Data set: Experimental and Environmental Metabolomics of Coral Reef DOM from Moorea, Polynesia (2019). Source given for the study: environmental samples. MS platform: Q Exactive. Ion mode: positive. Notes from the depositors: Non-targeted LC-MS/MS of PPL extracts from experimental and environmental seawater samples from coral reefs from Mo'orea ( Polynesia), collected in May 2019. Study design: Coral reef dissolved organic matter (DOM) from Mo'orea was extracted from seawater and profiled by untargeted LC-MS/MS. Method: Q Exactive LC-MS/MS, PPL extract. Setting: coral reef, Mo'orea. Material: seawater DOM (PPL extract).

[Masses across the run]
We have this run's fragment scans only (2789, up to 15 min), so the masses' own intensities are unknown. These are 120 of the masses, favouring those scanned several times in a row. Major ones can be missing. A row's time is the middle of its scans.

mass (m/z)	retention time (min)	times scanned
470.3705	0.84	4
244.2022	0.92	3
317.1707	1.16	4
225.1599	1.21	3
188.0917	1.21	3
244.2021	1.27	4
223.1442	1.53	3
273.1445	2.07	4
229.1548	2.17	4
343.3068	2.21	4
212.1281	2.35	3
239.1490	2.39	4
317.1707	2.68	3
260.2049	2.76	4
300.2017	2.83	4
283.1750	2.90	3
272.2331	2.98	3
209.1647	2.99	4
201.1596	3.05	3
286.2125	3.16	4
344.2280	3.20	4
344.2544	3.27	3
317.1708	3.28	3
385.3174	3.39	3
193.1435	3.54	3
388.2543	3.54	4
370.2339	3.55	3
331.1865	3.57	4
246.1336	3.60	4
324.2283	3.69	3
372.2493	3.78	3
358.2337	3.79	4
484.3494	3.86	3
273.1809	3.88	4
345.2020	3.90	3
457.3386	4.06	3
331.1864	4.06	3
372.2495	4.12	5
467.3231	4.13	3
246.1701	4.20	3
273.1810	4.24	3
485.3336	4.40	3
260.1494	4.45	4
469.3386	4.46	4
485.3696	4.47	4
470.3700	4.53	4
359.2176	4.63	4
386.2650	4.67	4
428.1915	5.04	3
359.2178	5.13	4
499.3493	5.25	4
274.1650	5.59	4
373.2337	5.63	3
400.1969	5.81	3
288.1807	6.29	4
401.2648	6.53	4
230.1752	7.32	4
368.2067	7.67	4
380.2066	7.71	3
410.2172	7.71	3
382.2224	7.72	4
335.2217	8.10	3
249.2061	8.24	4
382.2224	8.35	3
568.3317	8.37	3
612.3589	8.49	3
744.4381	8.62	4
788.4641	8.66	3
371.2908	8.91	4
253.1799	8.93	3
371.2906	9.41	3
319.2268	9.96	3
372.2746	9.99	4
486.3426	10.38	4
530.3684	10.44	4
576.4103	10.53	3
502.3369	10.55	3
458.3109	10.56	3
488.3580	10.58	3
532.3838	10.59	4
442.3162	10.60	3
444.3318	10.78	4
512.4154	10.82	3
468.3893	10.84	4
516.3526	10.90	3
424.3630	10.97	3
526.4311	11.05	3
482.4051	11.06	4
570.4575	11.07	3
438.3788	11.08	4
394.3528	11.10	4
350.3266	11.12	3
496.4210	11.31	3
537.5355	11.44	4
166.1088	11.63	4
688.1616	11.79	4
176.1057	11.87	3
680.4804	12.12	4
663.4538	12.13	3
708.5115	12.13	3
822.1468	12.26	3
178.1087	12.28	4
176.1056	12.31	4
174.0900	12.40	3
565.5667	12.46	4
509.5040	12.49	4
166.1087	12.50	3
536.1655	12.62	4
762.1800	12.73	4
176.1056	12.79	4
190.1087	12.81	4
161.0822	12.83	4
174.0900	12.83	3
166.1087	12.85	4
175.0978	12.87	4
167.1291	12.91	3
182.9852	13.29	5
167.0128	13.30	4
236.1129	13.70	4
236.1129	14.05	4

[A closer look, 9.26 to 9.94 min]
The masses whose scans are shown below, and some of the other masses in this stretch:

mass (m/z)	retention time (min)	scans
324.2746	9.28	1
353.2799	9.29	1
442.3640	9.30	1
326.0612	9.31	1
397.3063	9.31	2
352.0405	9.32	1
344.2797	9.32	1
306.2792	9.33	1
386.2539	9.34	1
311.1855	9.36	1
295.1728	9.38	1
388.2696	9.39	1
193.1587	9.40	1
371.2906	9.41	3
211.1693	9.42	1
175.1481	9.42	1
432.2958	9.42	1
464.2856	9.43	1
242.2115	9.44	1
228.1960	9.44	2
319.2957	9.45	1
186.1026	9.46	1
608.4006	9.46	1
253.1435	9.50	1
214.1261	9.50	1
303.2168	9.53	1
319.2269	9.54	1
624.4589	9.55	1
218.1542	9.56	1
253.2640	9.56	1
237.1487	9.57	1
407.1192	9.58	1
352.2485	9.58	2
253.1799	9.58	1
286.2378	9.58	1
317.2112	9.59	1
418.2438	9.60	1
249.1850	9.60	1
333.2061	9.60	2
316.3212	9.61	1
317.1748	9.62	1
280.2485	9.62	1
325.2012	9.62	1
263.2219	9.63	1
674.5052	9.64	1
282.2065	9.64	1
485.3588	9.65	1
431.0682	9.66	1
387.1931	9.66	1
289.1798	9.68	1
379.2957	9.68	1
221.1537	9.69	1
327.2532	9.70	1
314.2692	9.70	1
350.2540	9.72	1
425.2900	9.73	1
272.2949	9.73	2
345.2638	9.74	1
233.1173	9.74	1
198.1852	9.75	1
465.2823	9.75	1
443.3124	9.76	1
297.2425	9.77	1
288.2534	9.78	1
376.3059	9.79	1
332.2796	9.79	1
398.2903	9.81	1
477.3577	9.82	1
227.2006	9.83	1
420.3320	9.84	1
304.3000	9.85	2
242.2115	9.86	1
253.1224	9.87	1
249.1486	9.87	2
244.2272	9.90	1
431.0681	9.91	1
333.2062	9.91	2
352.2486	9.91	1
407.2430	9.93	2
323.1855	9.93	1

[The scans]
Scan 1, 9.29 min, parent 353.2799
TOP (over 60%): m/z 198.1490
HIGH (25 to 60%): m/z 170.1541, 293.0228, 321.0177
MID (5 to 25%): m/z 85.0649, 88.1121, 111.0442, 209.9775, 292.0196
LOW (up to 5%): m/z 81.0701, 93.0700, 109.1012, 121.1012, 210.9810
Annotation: Tentative composition C20H37N2O3+. (p = 0.52).
Assigned peaks: 81.0701 C6H9+; 85.0649 C5H9O+; 88.1121 C5H14N+; 93.0700 C7H9+; 109.1012 C8H13+; 111.0442 C6H7O2+; 121.1012 C9H13+; 170.1541 C10H20NO+; 198.1490 C11H20NO2+

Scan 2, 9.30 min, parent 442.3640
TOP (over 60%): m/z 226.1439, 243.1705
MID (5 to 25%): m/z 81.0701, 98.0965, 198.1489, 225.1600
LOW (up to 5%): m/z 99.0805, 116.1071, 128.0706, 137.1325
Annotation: Ranked ion formulas (unconfirmed): C24H48N3O4+ 0.87. Top candidate: [M+H]+ of C24H47N3O4. If C24H48N3O4+: assigned product ions: 243.1705 C12H23N2O3+, 226.1439 C12H20NO3+, 225.1600 C12H21N2O2+, 198.1489 C11H20NO2+, 98.0965 C6H12N+, 81.0701 C6H9+.

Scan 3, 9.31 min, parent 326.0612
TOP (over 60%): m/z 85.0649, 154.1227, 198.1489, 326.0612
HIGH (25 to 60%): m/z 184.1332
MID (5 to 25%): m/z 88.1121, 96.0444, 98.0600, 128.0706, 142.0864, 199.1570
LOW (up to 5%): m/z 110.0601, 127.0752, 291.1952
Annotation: Low-mass fragments fit 128.0706 C6H10NO2+, 98.0600 C5H8NO+, 96.0444 C5H6NO+, 88.1121 C5H14N+, 85.0649 C5H9O+.

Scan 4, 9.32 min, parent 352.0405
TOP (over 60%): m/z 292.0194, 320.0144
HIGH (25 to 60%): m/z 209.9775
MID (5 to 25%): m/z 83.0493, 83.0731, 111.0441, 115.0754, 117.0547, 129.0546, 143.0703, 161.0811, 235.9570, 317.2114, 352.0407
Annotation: Precursor loses CH4O to 320.0144, C2H4O2 to 292.0194. Low-mass fragments fit 143.0703 C7H11O3+, 129.0546 C6H9O3+, 117.0547 C5H9O3+, 115.0754 C6H11O2+, 111.0441 C6H7O2+, 83.0493 C5H7O+. Ranked ion formulas (unconfirmed): C16H15ClNO4S+ 0.24.

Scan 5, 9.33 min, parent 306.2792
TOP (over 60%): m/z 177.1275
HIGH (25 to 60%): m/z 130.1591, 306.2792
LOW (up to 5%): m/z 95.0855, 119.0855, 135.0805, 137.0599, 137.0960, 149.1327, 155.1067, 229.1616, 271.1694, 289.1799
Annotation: Ion C20H36NO+, likely [M+H]+ of C20H35NO; structure open. (p = 0.76). Class: Benzene and substituted derivatives.
Assigned peaks: 130.1591 C8H20N+; 137.0960 C9H13O+; 177.1275 C12H17O+; 306.2792 C20H36NO+ precursor
Candidates for C20H35NO [M+H]+, with the chance of each: 2-tert-butyl-6-[(dibutylamino)methyl]-4-methylphenol, CCCCN(CCCC)Cc1cc(C)cc(C(C)(C)C)c1O, p=0.34; 2-tert-butyl-4-[(dibutylamino)methyl]-6-methylphenol, CCCCN(CCCC)Cc1cc(C)c(O)c(C(C)(C)C)c1, p=0.04; none of these, p=0.62

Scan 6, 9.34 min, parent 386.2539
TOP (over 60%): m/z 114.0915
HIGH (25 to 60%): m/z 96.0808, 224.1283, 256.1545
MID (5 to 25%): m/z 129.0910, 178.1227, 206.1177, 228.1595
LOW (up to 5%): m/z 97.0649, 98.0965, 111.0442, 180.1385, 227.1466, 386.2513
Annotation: Tentative composition C20H36NO6+. (p = 0.72).
Assigned peaks: 96.0808 C6H10N+; 111.0442 C6H7O2+; 114.0915 C6H12NO+; 129.0910 C7H13O2+; 178.1227 C11H16NO+; 206.1177 C12H16NO2+; 224.1283 C12H18NO3+; 228.1595 C12H22NO3+; 256.1545 C13H22NO4+; 386.2513 C20H36NO6+ precursor

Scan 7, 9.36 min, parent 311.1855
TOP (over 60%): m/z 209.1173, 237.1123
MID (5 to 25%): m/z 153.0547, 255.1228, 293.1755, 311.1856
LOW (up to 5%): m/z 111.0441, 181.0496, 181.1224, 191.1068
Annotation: Ion C17H27O5+, likely [M+H]+ of C17H26O5; structure open. (p = 0.83).
Assigned peaks: 111.0441 C6H7O2+; 153.0547 C8H9O3+; 181.0496 C9H9O4+; 191.1068 C12H15O2+; 209.1173 C12H17O3+; 237.1123 C13H17O4+ loss of C4H10O; 255.1228 C13H19O5+ loss of C4H8; 293.1755 C17H25O4+ loss of H2O; 311.1856 C17H27O5+ precursor

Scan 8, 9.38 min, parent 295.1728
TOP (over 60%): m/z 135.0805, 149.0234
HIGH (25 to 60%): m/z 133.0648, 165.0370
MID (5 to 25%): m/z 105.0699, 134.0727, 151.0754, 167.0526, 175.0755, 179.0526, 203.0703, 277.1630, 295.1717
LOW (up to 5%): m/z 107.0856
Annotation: Tentative composition C17H27O2S+. A better scan would help confirm this. (p = 0.78).
Assigned peaks: 105.0699 C8H9+; 133.0648 C9H9O+; 134.0727 C9H10O+•; 135.0805 C9H11O+; 151.0754 C9H11O2+; 165.0370 C9H9OS+; 167.0526 C9H11OS+; 175.0755 C11H11O2+; 179.0526 C10H11OS+; 277.1630 C17H25OS+ loss of H2O; 295.1717 C17H27O2S+ precursor

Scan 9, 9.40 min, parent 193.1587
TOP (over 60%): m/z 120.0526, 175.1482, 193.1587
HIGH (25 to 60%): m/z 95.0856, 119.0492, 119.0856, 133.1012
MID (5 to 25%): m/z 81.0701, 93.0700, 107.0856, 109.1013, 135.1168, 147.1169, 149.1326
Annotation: Composition C13H21O+; not identified further. Possibly formed in the source. (p = 1.00).
Assigned peaks: 81.0701 C6H9+; 93.0700 C7H9+; 95.0856 C7H11+ loss of C6H10O; 107.0856 C8H11+ loss of C5H10O; 109.1013 C8H13+ loss of C5H8O; 119.0856 C9H11+ loss of C4H10O; 133.1012 C10H13+ loss of C3H8O; 135.1168 C10H15+ loss of C3H6O; 147.1169 C11H15+ loss of C2H6O; 149.1326 C11H17+ loss of C2H4O; 175.1482 C13H19+ loss of H2O; 193.1587 C13H21O+ precursor

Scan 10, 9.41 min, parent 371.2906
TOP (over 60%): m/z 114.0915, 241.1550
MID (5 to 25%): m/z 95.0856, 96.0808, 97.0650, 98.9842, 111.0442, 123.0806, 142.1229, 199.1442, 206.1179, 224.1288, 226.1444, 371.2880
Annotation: Tentatively 6-[6-(octanoylamino)hexanoylamino]hexanoic acid, CCCCCCCC(=O)NCCCCCC(=O)NCCCCCC(=O)O or a related isomer (C20H38N2O4, [M+H]+). (p = 0.51). Class: Fatty Acyls.
Assigned peaks: 95.0856 C7H11+; 96.0808 C6H10N+; 97.0650 C6H9O+; 111.0442 C6H7O2+; 114.0915 C6H12NO+; 123.0806 C8H11O+; 142.1229 C8H16NO+; 199.1442 C10H19N2O2+; 226.1444 C12H20NO3+; 241.1550 C12H21N2O3+; 371.2880 C20H39N2O4+ precursor

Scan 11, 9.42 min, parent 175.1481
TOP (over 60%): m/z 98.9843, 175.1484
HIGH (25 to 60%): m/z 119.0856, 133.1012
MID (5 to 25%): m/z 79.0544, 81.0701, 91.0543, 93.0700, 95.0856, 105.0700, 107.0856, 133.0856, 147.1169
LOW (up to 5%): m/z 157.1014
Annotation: Composition C13H19+; not identified further. (p = 0.98).
Assigned peaks: 79.0544 C6H7+ loss of C7H12; 81.0701 C6H9+ loss of C7H10; 91.0543 C7H7+ loss of C6H12; 93.0700 C7H9+ loss of C6H10; 95.0856 C7H11+ loss of C6H8; 105.0700 C8H9+ loss of C5H10; 107.0856 C8H11+ loss of C5H8; 119.0856 C9H11+ loss of C4H8; 133.1012 C10H13+ loss of C3H6; 147.1169 C11H15+ loss of C2H4; 175.1484 C13H19+ precursor
Candidates for C13H20O [M+H-H2O]+, with the chance of each: Ionone, CC(=O)C=CC1C(C)=CCCC1(C)C, p=0.10; 2,4,7-Tridecatrienal, CCCCCC=CCC=CC=CC=O, p=0.06; CCC=CC=CC=CC=CC(O)CC (in silico), p=0.04; 6-prop-1-en-2-yl-2,3,4,4a,5,6,7,8-octahydronaphthalen-2-ol, C=C(C)C1CCC2=CC(O)CCC2C1, p=0.04; C=CC=CCC(O)C=CC=CCCC (in silico), p=0.03; none of these, p=0.73

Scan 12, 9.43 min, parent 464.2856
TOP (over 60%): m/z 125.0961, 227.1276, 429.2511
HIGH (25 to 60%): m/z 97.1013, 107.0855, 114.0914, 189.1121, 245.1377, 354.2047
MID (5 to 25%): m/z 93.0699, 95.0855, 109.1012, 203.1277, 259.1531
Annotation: Low-mass fragments fit 125.0961 C8H13O+, 114.0914 C6H12NO+, 109.1012 C8H13+, 107.0855 C8H11+, 97.1013 C7H13+, 95.0855 C7H11+, 93.0699 C7H9+.

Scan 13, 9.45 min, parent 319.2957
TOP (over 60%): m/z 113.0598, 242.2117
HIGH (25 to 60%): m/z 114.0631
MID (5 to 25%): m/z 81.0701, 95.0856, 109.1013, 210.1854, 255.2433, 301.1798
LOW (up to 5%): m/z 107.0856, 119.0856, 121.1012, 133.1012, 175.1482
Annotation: Tentative composition C17H39N2O3+. This ion alone may not settle the call. (p = 0.74).
Assigned peaks: 81.0701 C6H9+; 95.0856 C7H11+; 107.0856 C8H11+; 109.1013 C8H13+; 113.0598 C6H9O2+; 119.0856 C9H11+; 242.2117 C14H28NO2+; 255.2433 C15H31N2O+

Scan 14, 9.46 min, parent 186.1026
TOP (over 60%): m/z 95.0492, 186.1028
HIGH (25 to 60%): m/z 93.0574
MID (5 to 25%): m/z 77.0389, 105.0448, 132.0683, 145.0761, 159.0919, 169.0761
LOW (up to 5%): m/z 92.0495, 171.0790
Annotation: Ion C11H12N3+, likely [M+H]+ of C11H11N3; structure open. (p = 0.88).
Assigned peaks: 77.0389 C6H5+; 93.0574 C6H7N+•; 105.0448 C6H5N2+ loss of C5H7N; 132.0683 C8H8N2+•; 145.0761 C9H9N2+ loss of C2H3N; 159.0919 C10H11N2+ loss of HCN; 169.0761 C11H9N2+ loss of NH3; 186.1028 C11H12N3+ precursor

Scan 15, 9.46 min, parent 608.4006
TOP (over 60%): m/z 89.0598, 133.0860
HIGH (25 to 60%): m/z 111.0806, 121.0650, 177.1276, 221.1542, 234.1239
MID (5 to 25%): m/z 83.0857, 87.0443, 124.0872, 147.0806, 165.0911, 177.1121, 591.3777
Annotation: Tentatively CCCCc1ccc(OCCOCCOCCOCCOCCOCCOCCOCCOCCOCCO)cc1 or a related isomer (C30H54O11, [M+NH4]+). (p = 0.51). Class: Benzene and substituted derivatives.
Assigned peaks: 83.0857 C6H11+; 87.0443 C4H7O2+; 89.0598 C4H9O2+; 111.0806 C7H11O+; 121.0650 C8H9O+; 133.0860 C6H13O3+; 147.0806 C10H11O+; 165.0911 C10H13O2+; 177.1121 C8H17O4+; 177.1276 C12H17O+; 221.1542 C14H21O2+
Candidates for C30H54O11 [M+NH4]+, with the chance of each: CCCCc1ccc(OCCOCCOCCOCCOCCOCCOCCOCCOCCOCCO)cc1, p=0.24; CC(C)(C)c1ccc(OCCOCCOCCOCCOCCOCCOCCOCCOCCOCCO)cc1 (in silico), p=0.09; none of these, p=0.67

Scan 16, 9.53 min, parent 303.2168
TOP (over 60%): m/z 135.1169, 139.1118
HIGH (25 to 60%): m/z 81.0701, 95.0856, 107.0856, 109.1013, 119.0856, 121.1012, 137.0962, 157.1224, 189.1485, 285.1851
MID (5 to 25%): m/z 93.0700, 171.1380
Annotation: Ion C16H31O5+, likely [M+H]+ of C16H30O5; structure open. (p = 0.85).
Assigned peaks: 81.0701 C6H9+; 93.0700 C7H9+; 95.0856 C7H11+; 107.0856 C8H11+; 109.1013 C8H13+; 119.0856 C9H11+; 121.1012 C9H13+; 135.1169 C10H15+; 137.0962 C9H13O+; 139.1118 C9H15O+; 157.1224 C9H17O2+; 171.1380 C10H19O2+; 189.1485 C10H21O3+

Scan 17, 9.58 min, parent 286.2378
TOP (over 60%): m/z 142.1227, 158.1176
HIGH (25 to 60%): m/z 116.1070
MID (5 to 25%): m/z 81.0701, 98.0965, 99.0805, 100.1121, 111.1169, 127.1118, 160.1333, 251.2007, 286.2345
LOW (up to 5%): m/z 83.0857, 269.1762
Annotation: Composition C16H32NO3+; not identified further. A better scan would help confirm this. (p = 0.92).
Assigned peaks: 81.0701 C6H9+; 83.0857 C6H11+; 99.0805 C6H11O+; 111.1169 C8H15+; 127.1118 C8H15O+; 158.1176 C8H16NO2+; 160.1333 C8H18NO2+; 251.2007 C16H27O2+ loss of H2O + NH3; 286.2345 C16H32NO3+ precursor

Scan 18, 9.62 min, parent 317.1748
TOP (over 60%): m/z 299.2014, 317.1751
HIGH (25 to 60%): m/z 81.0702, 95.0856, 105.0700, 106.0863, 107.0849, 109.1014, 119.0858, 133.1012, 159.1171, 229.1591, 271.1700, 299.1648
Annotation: Composition C19H25O4+; not identified further. (p = 1.00).
Assigned peaks: 81.0702 C6H9+; 95.0856 C7H11+; 105.0700 C8H9+; 107.0849 C8H11+; 109.1014 C8H13+; 119.0858 C9H11+; 133.1012 C10H13+; 159.1171 C12H15+; 229.1591 C16H21O+ loss of C3H4O3; 271.1700 C18H23O2+ loss of CH2O2; 299.1648 C19H23O3+ loss of H2O; 317.1751 C19H25O4+ precursor

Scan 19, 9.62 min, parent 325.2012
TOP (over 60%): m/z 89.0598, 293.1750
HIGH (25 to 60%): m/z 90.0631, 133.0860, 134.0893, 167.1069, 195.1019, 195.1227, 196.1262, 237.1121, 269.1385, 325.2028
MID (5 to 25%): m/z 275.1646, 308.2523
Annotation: Ion C18H29O5+, likely [M+H]+ of C18H28O5; structure open. (p = 0.87).
Assigned peaks: 167.1069 C10H15O2+; 195.1019 C11H15O3+; 195.1227 C8H19O5+; 237.1121 C13H17O4+ loss of C5H12O; 269.1385 C14H21O5+ loss of C4H8; 275.1646 C17H23O3+; 293.1750 C17H25O4+ loss of CH4O; 325.2028 C18H29O5+ precursor

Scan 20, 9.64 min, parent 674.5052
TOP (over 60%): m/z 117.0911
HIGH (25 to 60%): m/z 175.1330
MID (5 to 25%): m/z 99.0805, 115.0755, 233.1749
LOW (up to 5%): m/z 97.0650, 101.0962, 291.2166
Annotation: [M+NH4]+ of C33H68O12, probably PPG (11), CC(O)COC(C)COC(C)COC(C)COC(C)COC(C)COC(C)COC(C)COC(C)COC(C)COC(C)CO. (p = 0.71). Class: Organooxygen compounds.
Assigned peaks: 99.0805 C6H11O+; 115.0755 C6H11O2+; 117.0911 C6H13O2+; 175.1330 C9H19O3+; 233.1749 C12H25O4+
Candidates for C33H68O12 [M+NH4]+, with the chance of each: PPG (11), CC(O)COC(C)COC(C)COC(C)COC(C)COC(C)COC(C)COC(C)COC(C)COC(C)COC(C)CO, p=0.71; none of these, p=0.29

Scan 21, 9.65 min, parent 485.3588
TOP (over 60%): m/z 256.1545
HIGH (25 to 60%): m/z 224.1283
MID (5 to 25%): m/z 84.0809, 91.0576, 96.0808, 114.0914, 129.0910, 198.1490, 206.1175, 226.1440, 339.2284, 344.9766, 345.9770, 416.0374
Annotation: Low-mass fragments fit 129.0910 C7H13O2+, 114.0914 C6H12NO+, 96.0808 C6H10N+, 84.0809 C5H10N+. Ranked ion formulas (unconfirmed): C26H49N2O6+ 0.38.

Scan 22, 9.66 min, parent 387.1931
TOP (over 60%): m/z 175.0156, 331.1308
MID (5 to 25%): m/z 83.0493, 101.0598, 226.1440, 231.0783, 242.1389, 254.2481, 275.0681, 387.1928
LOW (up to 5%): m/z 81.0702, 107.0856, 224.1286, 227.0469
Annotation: Ion C21H27N2O5+, likely [M+H]+ of C21H26N2O5; structure open.

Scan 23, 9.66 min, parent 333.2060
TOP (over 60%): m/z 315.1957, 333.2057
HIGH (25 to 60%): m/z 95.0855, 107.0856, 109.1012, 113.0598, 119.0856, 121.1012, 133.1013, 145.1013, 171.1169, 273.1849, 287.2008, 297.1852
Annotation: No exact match. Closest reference: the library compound, CC1CCC2(CO)C(C(=O)O)=CCCC2C1(C)CCC(CO)CCO ([M+H-2H2O]+ 319.2268), shifted by +13.9793 (+O -H2). Ion formula C20H29O4+. Treat the relationship as a lead only.
Assigned peaks: 95.0855 C7H11+; 107.0856 C8H11+; 109.1012 C8H13+; 119.0856 C9H11+; 121.1012 C9H13+; 133.1013 C10H13+; 145.1013 C11H13+; 171.1169 C13H15+; 287.2008 C19H27O2+ loss of CH2O2; 297.1852 C20H25O2+ loss of 2 H2O; 315.1957 C20H27O3+ loss of H2O; 333.2057 C20H29O4+ precursor

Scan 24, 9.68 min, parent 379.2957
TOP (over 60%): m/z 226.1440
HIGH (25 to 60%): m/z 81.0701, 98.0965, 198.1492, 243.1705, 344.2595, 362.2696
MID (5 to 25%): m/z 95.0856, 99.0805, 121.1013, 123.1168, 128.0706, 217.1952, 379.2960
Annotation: Tentative composition C22H39N2O3+. (p = 0.81).
Assigned peaks: 81.0701 C6H9+; 95.0856 C7H11+; 98.0965 C6H12N+; 99.0805 C6H11O+; 121.1013 C9H13+; 123.1168 C9H15+; 128.0706 C6H10NO2+; 198.1492 C11H20NO2+; 217.1952 C16H25+; 226.1440 C12H20NO3+; 243.1705 C12H23N2O3+; 344.2595 C22H34NO2+ loss of H2O + NH3; 362.2696 C22H36NO3+ loss of NH3; 379.2960 C22H39N2O3+ precursor

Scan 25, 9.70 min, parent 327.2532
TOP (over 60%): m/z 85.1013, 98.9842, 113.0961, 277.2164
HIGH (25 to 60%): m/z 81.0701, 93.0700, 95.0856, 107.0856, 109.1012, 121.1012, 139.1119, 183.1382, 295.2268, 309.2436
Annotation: Ion C19H35O4+, likely [M+H]+ of C19H34O4; structure open. (p = 0.93). Class: Fatty Acyls.
Assigned peaks: 81.0701 C6H9+; 85.1013 C6H13+; 93.0700 C7H9+; 95.0856 C7H11+; 107.0856 C8H11+; 109.1012 C8H13+; 113.0961 C7H13O+; 121.1012 C9H13+; 139.1119 C9H15O+; 183.1382 C11H19O2+; 277.2164 C18H29O2+; 295.2268 C18H31O3+ loss of CH4O; 309.2436 C19H33O3+ loss of H2O

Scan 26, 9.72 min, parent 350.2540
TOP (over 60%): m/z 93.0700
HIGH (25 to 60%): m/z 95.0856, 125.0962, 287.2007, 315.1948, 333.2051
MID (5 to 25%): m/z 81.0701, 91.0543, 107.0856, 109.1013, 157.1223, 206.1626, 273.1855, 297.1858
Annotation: Tentative composition C17H36NO6+. This ion alone may not settle the call. (p = 0.75).
Assigned peaks: 81.0701 C6H9+; 91.0543 C7H7+; 93.0700 C7H9+; 95.0856 C7H11+; 107.0856 C8H11+; 109.1013 C8H13+; 125.0962 C8H13O+; 157.1223 C9H17O2+

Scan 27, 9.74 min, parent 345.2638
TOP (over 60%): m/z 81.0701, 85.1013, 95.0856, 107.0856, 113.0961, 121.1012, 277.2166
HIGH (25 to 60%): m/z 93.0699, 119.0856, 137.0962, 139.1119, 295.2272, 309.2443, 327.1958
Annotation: Tentatively the lipid FA 18:1;O3 methyl ester (C19H36O5, [M+H]+). (p = 0.53).
Assigned peaks: 81.0701 C6H9+; 85.1013 C6H13+; 93.0699 C7H9+; 95.0856 C7H11+; 107.0856 C8H11+; 113.0961 C7H13O+; 119.0856 C9H11+; 121.1012 C9H13+; 137.0962 C9H13O+; 139.1119 C9H15O+; 277.2166 C18H29O2+; 295.2272 C18H31O3+

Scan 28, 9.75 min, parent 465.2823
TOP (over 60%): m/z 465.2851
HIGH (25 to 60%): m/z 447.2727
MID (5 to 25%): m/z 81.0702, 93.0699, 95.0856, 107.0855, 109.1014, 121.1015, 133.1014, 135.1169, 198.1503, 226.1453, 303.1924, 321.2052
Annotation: Ion C24H42NaO7+, likely [M+Na]+ of C24H42O7; structure open. A better scan would help confirm this. (p = 0.92).
Assigned peaks: 81.0702 C6H9+; 93.0699 C7H9+; 95.0856 C7H11+; 107.0855 C8H11+; 109.1014 C8H13+; 121.1015 C9H13+; 133.1014 C10H13+; 135.1169 C10H15+; 303.1924 C17H28NaO3+; 447.2727 C24H40NaO6+ loss of H2O; 465.2851 C24H42NaO7+ precursor

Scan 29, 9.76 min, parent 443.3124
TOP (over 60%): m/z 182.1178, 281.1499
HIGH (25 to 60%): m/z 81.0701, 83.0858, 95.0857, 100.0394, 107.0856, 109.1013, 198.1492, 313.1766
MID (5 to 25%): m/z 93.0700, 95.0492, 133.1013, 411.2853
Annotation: Precursor loses CH4O to 411.2853. Low-mass fragments fit 133.1013 C10H13+, 109.1013 C8H13+, 107.0856 C8H11+, 100.0394 C4H6NO2+, 95.0857 C7H11+, 95.0492 C6H7O+, 93.0700 C7H9+, 83.0858 C6H11+, 81.0701 C6H9+. Ranked ion formulas (unconfirmed): C23H43N2O6+ 0.16.

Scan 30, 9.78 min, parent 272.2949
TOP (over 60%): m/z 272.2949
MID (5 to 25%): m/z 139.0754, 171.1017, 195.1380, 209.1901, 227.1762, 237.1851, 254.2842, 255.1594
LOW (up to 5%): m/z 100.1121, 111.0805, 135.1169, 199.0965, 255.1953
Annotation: Composition C17H38NO+; not identified further. A better scan would help confirm this.

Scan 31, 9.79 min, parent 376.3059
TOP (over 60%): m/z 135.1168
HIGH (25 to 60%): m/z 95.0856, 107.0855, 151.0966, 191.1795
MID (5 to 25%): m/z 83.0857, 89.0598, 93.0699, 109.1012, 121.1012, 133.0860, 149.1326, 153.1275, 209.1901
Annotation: Ion C20H42NO5+, likely [M+NH4]+ of C20H38O5; structure open. (p = 0.89).
Assigned peaks: 83.0857 C6H11+; 93.0699 C7H9+; 95.0856 C7H11+; 107.0855 C8H11+; 109.1012 C8H13+; 121.1012 C9H13+; 135.1168 C10H15+; 149.1326 C11H17+; 151.0966 C6H15O4+; 153.1275 C10H17O+; 191.1795 C14H23+

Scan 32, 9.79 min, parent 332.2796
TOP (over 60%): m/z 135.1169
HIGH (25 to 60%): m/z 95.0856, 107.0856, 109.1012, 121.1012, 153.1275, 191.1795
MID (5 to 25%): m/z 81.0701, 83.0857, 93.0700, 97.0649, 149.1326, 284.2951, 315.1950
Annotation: Ion C18H38NO4+, likely [M+NH4]+ of C18H34O4; structure open. (p = 0.88).
Assigned peaks: 81.0701 C6H9+; 83.0857 C6H11+; 93.0700 C7H9+; 95.0856 C7H11+; 97.0649 C6H9O+; 107.0856 C8H11+; 109.1012 C8H13+; 121.1012 C9H13+; 135.1169 C10H15+; 149.1326 C11H17+; 153.1275 C10H17O+
Candidates for C18H34O4 [M+NH4]+, with the chance of each: CC(C)CC(C)(C#CC(C)(CC(C)C)OCCO)OCCO, p=0.29; none of these, p=0.71

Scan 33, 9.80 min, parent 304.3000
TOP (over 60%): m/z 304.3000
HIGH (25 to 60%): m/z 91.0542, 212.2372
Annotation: Benzododecinium, CCCCCCCCCCCC[N+](C)(C)Cc1ccccc1 or a close isomer (C21H38N, [M]+). (p = 0.97). Class: Benzene and substituted derivatives.
Assigned peaks: 91.0542 C7H7+; 212.2372 C14H30N+ loss of C7H8; 304.3000 C21H38N+ precursor

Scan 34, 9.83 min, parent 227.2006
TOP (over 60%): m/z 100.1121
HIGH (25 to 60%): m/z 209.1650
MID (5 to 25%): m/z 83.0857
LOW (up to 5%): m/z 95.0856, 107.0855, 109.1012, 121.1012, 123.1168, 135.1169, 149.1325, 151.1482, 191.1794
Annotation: Composition C14H27O2+; not identified further. A better scan would help confirm this. Much of the strong signal is not assigned to this ion.

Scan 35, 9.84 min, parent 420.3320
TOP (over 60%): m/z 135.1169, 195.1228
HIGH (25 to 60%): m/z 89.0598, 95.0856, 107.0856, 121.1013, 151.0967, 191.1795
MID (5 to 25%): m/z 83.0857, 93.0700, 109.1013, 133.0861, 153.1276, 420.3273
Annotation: Ion C22H46NO6+, likely [M+NH4]+ of C22H42O6; structure open. (p = 0.89).
Assigned peaks: 83.0857 C6H11+; 93.0700 C7H9+; 95.0856 C7H11+; 107.0856 C8H11+; 109.1013 C8H13+; 121.1013 C9H13+; 135.1169 C10H15+; 151.0967 C6H15O4+; 153.1276 C10H17O+; 191.1795 C14H23+; 195.1228 C8H19O5+; 420.3273 C22H46NO6+ precursor

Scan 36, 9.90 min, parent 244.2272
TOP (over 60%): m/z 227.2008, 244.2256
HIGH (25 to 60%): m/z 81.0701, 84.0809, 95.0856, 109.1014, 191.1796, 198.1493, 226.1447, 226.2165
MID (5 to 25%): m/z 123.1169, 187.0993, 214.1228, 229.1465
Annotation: Tentatively N-lauroylethanolamine, CCCCCCCCCCCC(=O)NCCO or a related isomer (C14H29NO2, [M+H]+). (p = 0.53).
Assigned peaks: 81.0701 C6H9+; 84.0809 C5H10N+; 95.0856 C7H11+; 109.1014 C8H13+; 123.1169 C9H15+; 191.1796 C14H23+ loss of 2 H2O + NH3; 226.2165 C14H28NO+ loss of H2O; 227.2008 C14H27O2+ loss of NH3; 244.2256 C14H30NO2+ precursor
Candidates for C14H29NO2 [M+H]+, with the chance of each: N-lauroylethanolamine, CCCCCCCCCCCC(=O)NCCO, p=0.21; none of these, p=0.79

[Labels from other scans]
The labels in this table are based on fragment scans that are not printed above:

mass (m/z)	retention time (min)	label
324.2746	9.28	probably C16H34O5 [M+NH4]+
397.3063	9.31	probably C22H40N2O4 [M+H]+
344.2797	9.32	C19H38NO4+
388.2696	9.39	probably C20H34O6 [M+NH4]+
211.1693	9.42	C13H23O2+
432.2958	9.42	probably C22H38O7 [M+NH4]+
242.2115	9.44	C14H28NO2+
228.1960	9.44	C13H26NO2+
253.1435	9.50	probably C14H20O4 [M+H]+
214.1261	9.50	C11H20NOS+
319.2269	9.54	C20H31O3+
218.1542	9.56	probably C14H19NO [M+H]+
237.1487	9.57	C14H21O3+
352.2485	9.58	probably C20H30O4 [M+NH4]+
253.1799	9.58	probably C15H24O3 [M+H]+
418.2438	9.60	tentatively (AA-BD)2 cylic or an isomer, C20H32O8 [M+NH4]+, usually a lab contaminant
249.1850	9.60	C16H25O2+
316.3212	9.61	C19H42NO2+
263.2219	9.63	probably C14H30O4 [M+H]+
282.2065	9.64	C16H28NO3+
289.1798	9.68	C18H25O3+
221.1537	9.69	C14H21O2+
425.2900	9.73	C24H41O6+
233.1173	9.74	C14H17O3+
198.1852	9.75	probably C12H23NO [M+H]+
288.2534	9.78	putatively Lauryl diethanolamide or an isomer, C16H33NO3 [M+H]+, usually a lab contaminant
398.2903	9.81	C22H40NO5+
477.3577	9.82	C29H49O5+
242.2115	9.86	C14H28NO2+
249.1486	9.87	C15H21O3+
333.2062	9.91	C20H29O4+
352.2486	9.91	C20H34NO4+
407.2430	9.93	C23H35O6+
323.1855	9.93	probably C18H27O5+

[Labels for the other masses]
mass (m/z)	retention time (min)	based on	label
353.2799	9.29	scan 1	tentatively C20H37N2O3+
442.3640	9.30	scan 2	unknown
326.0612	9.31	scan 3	unknown
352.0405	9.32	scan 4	unknown
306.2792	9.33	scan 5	probably C20H35NO [M+H]+
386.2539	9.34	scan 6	tentatively C20H36NO6+
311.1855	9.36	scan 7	probably C17H26O5 [M+H]+
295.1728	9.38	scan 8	tentatively C17H27O2S+
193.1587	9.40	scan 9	C13H21O+
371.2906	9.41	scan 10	tentatively 6-[6-(octanoylamino)hexanoylamino]hexanoic acid or an isomer, C20H38N2O4 [M+H]+, usually a lab contaminant
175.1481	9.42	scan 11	C13H19+
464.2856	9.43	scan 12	unknown
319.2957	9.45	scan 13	tentatively C17H39N2O3+
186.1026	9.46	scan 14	probably C11H11N3 [M+H]+
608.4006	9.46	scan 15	tentatively CCCCc1ccc(OCCOCCOCCOCCOCCOCCOCCOCCOCCOCCO)cc1 or an isomer, C30H54O11 [M+NH4]+, usually a lab contaminant
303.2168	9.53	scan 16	probably C16H30O5 [M+H]+
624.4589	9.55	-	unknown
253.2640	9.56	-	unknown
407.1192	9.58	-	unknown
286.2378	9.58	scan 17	probably C16H32NO3+
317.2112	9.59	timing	probably [M+H-H2O]+ of the molecule that gives 352.2485 (C20H30O4)
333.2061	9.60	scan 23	C20H29O4+
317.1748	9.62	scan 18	C19H25O4+
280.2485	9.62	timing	probably [M+NH4]+ of the molecule that gives 263.2219 (C14H30O4)
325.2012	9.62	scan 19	probably C18H28O5 [M+H]+
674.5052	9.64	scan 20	likely PPG (11), C33H68O12 [M+NH4]+, usually a lab contaminant
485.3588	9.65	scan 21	unknown
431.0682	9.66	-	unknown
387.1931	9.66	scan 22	probably C21H26N2O5 [M+H]+
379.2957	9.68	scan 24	tentatively C22H39N2O3+
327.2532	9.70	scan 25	probably C19H34O4 [M+H]+
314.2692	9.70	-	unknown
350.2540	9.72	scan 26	tentatively C17H36NO6+
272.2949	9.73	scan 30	probably C17H38NO+
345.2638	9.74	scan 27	tentatively FA 18:1;O3 methyl ester, C19H36O5 [M+H]+
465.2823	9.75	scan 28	probably C24H42O7 [M+Na]+
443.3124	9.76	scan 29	unknown
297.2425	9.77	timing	probably [M+H-H2O]+ of the molecule that gives 332.2796 (C18H34O4), in a PEG-type series, so probably a contaminant
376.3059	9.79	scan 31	probably C20H38O5 [M+NH4]+, in a PEG-type series, so probably a contaminant
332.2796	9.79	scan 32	probably C18H34O4 [M+NH4]+, in a PEG-type series, so probably a contaminant
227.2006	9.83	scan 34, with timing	probably [M+H-NH3]+ of the molecule that gives 244.2272 (tentatively N-lauroylethanolamine or an isomer), though it lies in a PEG-type series
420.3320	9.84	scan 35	probably C22H42O6 [M+NH4]+, in a PEG-type series, so probably a contaminant
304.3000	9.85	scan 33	Benzododecinium or an isomer, C21H38N [M]+, usually a lab contaminant
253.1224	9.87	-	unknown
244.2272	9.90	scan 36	tentatively N-lauroylethanolamine or an isomer, C14H29NO2 [M+H]+, though it lies in a PEG-type series
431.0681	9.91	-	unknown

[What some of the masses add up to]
- At 9.58 min, 2 masses probably come from one molecule, C20H30O4: 352.2485 [M+NH4]+ and 317.2112 [M+H-H2O]+.
- At 9.63 min, 2 masses probably come from one molecule, C14H30O4: 263.2219 [M+H]+ and 280.2485 [M+NH4]+.
- At 9.79 min, 2 masses probably come from one molecule, C18H34O4, in a PEG-type series, so probably a contaminant: 332.2796 [M+NH4]+ and 297.2425 [M+H-H2O]+.
- At 9.90 min, 2 masses probably come from one molecule, tentatively N-lauroylethanolamine or an isomer (C14H29NO2), though it lies in a PEG-type series: 244.2272 [M+H]+ and 227.2006 [M+H-NH3]+.